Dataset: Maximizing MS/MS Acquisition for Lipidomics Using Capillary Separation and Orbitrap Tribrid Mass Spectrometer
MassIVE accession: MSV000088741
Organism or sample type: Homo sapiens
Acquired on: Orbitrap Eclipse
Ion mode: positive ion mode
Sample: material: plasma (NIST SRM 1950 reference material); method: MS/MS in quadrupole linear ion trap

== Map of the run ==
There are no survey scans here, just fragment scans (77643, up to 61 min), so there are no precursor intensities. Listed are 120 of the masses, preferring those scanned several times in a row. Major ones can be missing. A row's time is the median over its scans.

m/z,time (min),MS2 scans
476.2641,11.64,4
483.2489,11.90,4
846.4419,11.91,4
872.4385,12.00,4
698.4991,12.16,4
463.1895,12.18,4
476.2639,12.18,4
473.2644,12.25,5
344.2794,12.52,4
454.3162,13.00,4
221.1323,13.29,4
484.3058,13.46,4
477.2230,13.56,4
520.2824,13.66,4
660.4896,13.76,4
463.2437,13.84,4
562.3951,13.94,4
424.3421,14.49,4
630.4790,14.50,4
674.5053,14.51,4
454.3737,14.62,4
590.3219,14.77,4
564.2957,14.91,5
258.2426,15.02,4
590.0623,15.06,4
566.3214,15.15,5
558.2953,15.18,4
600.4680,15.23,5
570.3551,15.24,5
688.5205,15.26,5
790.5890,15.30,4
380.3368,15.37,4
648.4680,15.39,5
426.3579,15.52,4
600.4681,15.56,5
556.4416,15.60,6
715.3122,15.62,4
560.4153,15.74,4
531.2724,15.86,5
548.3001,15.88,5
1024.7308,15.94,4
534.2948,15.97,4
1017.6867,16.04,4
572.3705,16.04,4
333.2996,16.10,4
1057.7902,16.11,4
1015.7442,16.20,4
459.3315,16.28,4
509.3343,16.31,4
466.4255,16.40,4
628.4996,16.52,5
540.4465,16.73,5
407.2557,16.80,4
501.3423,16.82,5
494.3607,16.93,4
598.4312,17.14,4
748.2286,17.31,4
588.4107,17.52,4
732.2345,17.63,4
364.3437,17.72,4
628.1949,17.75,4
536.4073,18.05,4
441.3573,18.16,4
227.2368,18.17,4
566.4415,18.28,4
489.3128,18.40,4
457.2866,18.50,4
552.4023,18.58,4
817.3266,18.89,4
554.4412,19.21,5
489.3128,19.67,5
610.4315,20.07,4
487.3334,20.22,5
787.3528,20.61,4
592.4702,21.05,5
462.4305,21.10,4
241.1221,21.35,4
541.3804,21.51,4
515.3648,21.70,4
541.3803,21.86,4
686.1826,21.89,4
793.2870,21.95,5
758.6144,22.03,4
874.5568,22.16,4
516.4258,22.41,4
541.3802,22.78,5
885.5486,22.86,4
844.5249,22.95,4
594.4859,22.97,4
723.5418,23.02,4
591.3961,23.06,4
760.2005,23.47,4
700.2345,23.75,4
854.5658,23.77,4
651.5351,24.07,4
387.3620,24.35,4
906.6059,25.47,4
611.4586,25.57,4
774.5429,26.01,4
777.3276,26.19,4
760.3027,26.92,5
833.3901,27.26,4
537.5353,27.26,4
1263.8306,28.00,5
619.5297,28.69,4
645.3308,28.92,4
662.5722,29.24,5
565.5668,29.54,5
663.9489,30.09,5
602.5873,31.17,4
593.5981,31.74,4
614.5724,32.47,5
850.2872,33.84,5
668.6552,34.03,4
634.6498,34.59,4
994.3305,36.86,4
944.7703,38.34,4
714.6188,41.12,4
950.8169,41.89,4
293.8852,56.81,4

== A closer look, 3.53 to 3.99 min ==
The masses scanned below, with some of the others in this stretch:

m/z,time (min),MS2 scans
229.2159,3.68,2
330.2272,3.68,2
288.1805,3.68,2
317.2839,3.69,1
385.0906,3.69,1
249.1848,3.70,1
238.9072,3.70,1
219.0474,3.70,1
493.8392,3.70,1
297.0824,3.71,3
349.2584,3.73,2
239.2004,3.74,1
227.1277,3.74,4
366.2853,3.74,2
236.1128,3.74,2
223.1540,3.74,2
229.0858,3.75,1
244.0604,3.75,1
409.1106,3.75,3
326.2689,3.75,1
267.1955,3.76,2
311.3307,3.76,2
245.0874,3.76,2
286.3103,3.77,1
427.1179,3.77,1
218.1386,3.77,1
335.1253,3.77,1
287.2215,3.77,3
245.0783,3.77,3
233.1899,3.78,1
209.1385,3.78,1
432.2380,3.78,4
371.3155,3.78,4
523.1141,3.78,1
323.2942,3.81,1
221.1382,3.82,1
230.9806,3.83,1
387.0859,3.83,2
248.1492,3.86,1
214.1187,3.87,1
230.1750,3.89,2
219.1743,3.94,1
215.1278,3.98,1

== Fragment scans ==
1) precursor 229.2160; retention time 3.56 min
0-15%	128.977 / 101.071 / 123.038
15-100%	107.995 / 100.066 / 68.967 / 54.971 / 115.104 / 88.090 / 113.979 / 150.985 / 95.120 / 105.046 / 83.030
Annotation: Best ion formula, uncertain: C14H29O2+. Much of the strong signal is not assigned to this ion.

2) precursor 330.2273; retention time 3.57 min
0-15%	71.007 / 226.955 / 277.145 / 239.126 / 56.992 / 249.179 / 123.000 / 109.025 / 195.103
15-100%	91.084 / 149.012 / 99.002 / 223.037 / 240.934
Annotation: Best ion formula, uncertain: C17H32NO5+. Much of the strong signal is not assigned to this ion.

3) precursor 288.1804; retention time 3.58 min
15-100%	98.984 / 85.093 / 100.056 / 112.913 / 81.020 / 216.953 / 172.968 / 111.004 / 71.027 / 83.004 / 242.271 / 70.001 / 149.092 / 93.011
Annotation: Formula: undetermined. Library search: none.

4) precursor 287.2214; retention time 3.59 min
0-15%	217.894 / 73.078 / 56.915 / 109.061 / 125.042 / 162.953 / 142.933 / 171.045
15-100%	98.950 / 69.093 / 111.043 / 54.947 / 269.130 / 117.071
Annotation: Best ion formula, uncertain: C16H31O4+. Much of the strong signal is not assigned to this ion.

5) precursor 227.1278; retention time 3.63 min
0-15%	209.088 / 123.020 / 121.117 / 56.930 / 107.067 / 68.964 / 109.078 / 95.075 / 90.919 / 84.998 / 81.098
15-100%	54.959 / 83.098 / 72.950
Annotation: The ion is C12H19O4+. This scan alone may not settle the call. Much of the strong signal is not assigned to this ion.

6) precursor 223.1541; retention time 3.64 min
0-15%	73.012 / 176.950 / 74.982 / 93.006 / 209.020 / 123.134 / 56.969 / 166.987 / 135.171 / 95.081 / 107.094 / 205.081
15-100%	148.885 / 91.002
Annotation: Best ion formula, uncertain: C10H23O5+. Much of the strong signal is not assigned to this ion.

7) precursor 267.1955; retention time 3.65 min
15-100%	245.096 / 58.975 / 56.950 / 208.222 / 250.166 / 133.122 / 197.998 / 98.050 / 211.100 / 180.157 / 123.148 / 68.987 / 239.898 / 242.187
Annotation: Formula: undetermined. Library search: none.

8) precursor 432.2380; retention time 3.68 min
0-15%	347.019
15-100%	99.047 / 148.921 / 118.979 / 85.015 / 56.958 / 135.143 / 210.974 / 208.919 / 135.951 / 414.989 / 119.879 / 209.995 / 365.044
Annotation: Best ion formula, uncertain: C24H34NO6+. This ion alone may not settle the call. Much of the strong signal is not assigned to this ion.

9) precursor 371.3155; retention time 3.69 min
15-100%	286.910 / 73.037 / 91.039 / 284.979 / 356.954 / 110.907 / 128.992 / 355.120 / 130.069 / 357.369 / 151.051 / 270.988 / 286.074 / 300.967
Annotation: Formula: undetermined. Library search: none.

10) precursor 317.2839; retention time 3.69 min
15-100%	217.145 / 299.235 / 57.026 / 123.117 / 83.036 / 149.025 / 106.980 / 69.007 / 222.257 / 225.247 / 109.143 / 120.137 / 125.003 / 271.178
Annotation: Formula: undetermined. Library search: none.

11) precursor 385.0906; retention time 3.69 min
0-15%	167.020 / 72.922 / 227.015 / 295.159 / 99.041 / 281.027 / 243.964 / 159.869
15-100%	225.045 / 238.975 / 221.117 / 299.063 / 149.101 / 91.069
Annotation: Reads as siloxane background ion. This scan alone may not settle the call. (p = 0.93)

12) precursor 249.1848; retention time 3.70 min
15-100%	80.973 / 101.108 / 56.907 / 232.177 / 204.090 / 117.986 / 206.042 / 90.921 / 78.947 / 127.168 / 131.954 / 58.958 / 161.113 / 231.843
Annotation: Best ion formula, uncertain: C16H25O2+. Much of the strong signal is not assigned to this ion.

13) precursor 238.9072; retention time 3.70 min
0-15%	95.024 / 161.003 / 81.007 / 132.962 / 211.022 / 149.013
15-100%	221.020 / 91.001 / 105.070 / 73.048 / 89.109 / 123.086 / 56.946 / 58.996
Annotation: Formula: undetermined. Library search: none.

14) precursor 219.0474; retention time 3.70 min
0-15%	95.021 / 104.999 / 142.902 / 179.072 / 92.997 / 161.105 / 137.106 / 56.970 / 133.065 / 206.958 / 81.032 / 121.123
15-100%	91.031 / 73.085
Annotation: Best ion formula, uncertain: C12H11O2S+. This ion alone may not settle the call. Much of the strong signal is not assigned to this ion.

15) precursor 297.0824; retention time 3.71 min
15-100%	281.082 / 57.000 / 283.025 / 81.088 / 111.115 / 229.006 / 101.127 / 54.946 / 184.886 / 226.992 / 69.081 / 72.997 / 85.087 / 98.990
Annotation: Formula: undetermined. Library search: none.

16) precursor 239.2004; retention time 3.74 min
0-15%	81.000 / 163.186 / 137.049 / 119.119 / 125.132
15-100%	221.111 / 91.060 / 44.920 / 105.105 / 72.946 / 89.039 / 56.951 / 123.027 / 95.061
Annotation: Best ion formula, uncertain: C15H27O2+. This ion alone may not settle the call. Much of the strong signal is not assigned to this ion.

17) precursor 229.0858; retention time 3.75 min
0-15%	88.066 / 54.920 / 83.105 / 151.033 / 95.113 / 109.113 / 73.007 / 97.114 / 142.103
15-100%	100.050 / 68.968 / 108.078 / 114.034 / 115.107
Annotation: Neutral losses: C2H8NO4P to 88.066. Formula: undetermined. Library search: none.

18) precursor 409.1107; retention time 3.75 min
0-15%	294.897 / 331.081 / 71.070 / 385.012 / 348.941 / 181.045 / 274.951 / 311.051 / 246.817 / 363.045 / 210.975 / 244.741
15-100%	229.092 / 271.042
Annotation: Best ion formula, uncertain: C17H22NaO10+. (p = 0.62).
Peaks:
m/z 271.042 C9H12NaO8+
m/z 229.092 C7H17O8+

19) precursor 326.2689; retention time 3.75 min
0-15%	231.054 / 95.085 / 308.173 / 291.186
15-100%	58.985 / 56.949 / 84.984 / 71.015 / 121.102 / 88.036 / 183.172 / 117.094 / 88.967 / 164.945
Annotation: Best ion formula, uncertain: C19H36NO3+. Much of the strong signal is not assigned to this ion.

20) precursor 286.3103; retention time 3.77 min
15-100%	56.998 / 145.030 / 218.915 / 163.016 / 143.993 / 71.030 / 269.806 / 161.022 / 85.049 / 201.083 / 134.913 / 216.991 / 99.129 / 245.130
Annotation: Best ion formula, uncertain: C18H40NO+. Much of the strong signal is not assigned to this ion.

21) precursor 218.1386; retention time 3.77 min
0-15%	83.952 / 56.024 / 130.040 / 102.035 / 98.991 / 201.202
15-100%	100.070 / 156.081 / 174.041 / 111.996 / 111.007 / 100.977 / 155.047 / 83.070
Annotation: Best ion formula, uncertain: C10H20NO4+. Much of the strong signal is not assigned to this ion.

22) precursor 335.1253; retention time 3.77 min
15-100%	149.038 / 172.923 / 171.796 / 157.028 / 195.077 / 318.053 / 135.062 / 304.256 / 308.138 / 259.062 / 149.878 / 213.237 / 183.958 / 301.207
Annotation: Formula: undetermined. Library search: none.

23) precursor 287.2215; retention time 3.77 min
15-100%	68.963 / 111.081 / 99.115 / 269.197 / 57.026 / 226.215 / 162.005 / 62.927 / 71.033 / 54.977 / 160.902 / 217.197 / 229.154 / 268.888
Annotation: Best ion formula, uncertain: C16H31O4+. Much of the strong signal is not assigned to this ion.

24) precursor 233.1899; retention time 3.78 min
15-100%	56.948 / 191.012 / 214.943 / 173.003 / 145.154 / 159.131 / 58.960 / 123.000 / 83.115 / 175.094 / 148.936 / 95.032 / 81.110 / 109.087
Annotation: Best ion formula, uncertain: C16H25O+. Much of the strong signal is not assigned to this ion.

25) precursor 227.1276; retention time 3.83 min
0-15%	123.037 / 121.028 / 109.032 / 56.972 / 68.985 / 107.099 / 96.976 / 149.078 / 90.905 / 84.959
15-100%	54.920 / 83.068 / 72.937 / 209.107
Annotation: The ion is C12H19O4+. This scan alone may not settle the call. Much of the strong signal is not assigned to this ion.

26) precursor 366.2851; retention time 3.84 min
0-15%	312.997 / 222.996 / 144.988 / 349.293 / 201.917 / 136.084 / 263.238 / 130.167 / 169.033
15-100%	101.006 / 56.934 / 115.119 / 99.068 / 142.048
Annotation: Best ion formula, uncertain: C18H40NO6+. This ion alone may not settle the call. Much of the strong signal is not assigned to this ion.

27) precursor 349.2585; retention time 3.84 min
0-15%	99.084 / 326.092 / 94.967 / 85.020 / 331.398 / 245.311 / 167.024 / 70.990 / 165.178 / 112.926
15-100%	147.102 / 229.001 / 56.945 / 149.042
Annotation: Best ion formula, uncertain: C18H37O6+.

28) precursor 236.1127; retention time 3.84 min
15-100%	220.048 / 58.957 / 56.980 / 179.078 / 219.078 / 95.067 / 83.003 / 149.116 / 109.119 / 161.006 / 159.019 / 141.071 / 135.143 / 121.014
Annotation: Formula: undetermined. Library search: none.

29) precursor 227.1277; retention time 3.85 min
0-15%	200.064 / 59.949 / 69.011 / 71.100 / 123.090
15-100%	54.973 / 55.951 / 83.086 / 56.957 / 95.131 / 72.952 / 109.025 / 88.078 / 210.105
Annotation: The ion is C12H19O4+. This scan alone may not settle the call. Much of the strong signal is not assigned to this ion.

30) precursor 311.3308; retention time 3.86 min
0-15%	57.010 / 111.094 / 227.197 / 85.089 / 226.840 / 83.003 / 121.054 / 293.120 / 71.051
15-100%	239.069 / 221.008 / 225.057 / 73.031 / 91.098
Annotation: Reads as siloxane background ion. This scan alone may not settle the call. (p = 0.93)

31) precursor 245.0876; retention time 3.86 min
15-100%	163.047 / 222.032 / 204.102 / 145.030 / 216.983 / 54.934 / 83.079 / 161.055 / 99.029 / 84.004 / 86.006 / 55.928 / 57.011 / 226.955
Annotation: Neutral losses: C6H10O4 to 99.029. Formula: undetermined. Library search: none.

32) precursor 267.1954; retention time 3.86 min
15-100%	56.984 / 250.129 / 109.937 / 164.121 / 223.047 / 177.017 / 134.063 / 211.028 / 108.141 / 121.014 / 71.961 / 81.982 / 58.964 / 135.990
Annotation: Best ion formula, uncertain: C16H27O3+. Much of the strong signal is not assigned to this ion.

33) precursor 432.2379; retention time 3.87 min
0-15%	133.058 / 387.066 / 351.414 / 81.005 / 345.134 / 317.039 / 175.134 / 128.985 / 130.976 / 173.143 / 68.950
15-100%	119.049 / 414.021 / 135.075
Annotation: Best ion formula, uncertain: C24H34NO6+. (p = 0.57).
Peaks:
m/z 119.049 C8H7O+

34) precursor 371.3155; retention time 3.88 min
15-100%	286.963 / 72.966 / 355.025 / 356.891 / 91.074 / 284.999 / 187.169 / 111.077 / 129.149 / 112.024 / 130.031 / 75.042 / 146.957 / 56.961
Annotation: Best ion formula, uncertain: C22H43O4+. Much of the strong signal is not assigned to this ion.

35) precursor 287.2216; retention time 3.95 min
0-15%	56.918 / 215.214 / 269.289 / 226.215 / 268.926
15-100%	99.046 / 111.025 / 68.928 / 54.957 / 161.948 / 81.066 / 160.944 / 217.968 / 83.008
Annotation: Best ion formula, uncertain: C16H31O4+. Much of the strong signal is not assigned to this ion.

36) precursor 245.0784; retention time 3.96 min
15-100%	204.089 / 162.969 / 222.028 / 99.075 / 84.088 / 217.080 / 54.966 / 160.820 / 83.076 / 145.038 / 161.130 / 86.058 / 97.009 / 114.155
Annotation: Best ion formula, uncertain: C12H14NaO4+. Much of the strong signal is not assigned to this ion.

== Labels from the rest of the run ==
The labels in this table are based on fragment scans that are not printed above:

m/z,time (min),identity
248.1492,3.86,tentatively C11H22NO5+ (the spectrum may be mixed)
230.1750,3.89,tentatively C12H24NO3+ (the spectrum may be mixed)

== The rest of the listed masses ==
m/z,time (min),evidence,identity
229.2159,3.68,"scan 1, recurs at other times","tentatively C14H29O2+ (the spectrum may be mixed) (perhaps background, or a peak's tail)"
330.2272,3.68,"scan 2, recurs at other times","tentatively C17H32NO5+ (the spectrum may be mixed) (perhaps background, or a peak's tail)"
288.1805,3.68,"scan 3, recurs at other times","unlabelled (perhaps background, or a peak's tail)"
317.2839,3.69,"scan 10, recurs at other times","unlabelled (perhaps background, or a peak's tail)"
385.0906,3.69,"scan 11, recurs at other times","probably a siloxane background ion (perhaps background, or a peak's tail)"
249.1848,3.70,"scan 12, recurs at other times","tentatively C16H25O2+ (the spectrum may be mixed) (perhaps background, or a peak's tail)"
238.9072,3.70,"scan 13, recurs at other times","unlabelled (perhaps background, or a peak's tail)"
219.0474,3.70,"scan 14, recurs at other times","tentatively C12H11O2S+ (the spectrum may be mixed) (perhaps background, or a peak's tail)"
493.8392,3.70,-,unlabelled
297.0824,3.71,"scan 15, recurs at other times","unlabelled (perhaps background, or a peak's tail)"
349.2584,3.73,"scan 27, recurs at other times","tentatively C18H37O6+ (perhaps background, or a peak's tail)"
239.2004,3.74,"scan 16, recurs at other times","tentatively C15H27O2+ (the spectrum may be mixed) (perhaps background, or a peak's tail)"
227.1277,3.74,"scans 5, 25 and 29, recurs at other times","probably C12H19O4+ (the spectrum may be mixed) (perhaps background, or a peak's tail)"
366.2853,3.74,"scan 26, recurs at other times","tentatively C18H40NO6+ (the spectrum may be mixed) (perhaps background, or a peak's tail)"
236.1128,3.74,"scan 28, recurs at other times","unlabelled (perhaps background, or a peak's tail)"
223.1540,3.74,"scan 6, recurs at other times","tentatively C10H23O5+ (the spectrum may be mixed) (perhaps background, or a peak's tail)"
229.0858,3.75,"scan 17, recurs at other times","unlabelled (perhaps background, or a peak's tail)"
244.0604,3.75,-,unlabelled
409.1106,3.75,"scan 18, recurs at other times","tentatively C17H22NaO10+ (perhaps background, or a peak's tail)"
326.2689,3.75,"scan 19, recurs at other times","tentatively C19H36NO3+ (the spectrum may be mixed) (perhaps background, or a peak's tail)"
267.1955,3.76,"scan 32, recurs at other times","tentatively C16H27O3+ (the spectrum may be mixed) (perhaps background, or a peak's tail)"
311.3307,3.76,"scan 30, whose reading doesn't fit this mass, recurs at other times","unlabelled (perhaps background, or a peak's tail)"
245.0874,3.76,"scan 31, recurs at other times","unlabelled (perhaps background, or a peak's tail)"
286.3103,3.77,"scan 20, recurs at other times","tentatively C18H40NO+ (the spectrum may be mixed) (perhaps background, or a peak's tail)"
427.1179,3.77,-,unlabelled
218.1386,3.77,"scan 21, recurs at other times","tentatively C10H20NO4+ (the spectrum may be mixed) (perhaps background, or a peak's tail)"
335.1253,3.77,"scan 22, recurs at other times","unlabelled (perhaps background, or a peak's tail)"
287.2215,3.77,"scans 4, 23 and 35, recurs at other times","tentatively C16H31O4+ (the spectrum may be mixed) (perhaps background, or a peak's tail)"
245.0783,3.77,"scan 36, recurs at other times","tentatively C12H14NaO4+ (the spectrum may be mixed) (perhaps background, or a peak's tail)"
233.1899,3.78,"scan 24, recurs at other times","tentatively C16H25O+ (the spectrum may be mixed) (perhaps background, or a peak's tail)"
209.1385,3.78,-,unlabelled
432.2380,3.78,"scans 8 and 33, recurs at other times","tentatively C24H34NO6+ (the spectrum may be mixed) (perhaps background, or a peak's tail)"
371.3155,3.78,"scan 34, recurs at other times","tentatively C22H43O4+ (the spectrum may be mixed) (perhaps background, or a peak's tail)"
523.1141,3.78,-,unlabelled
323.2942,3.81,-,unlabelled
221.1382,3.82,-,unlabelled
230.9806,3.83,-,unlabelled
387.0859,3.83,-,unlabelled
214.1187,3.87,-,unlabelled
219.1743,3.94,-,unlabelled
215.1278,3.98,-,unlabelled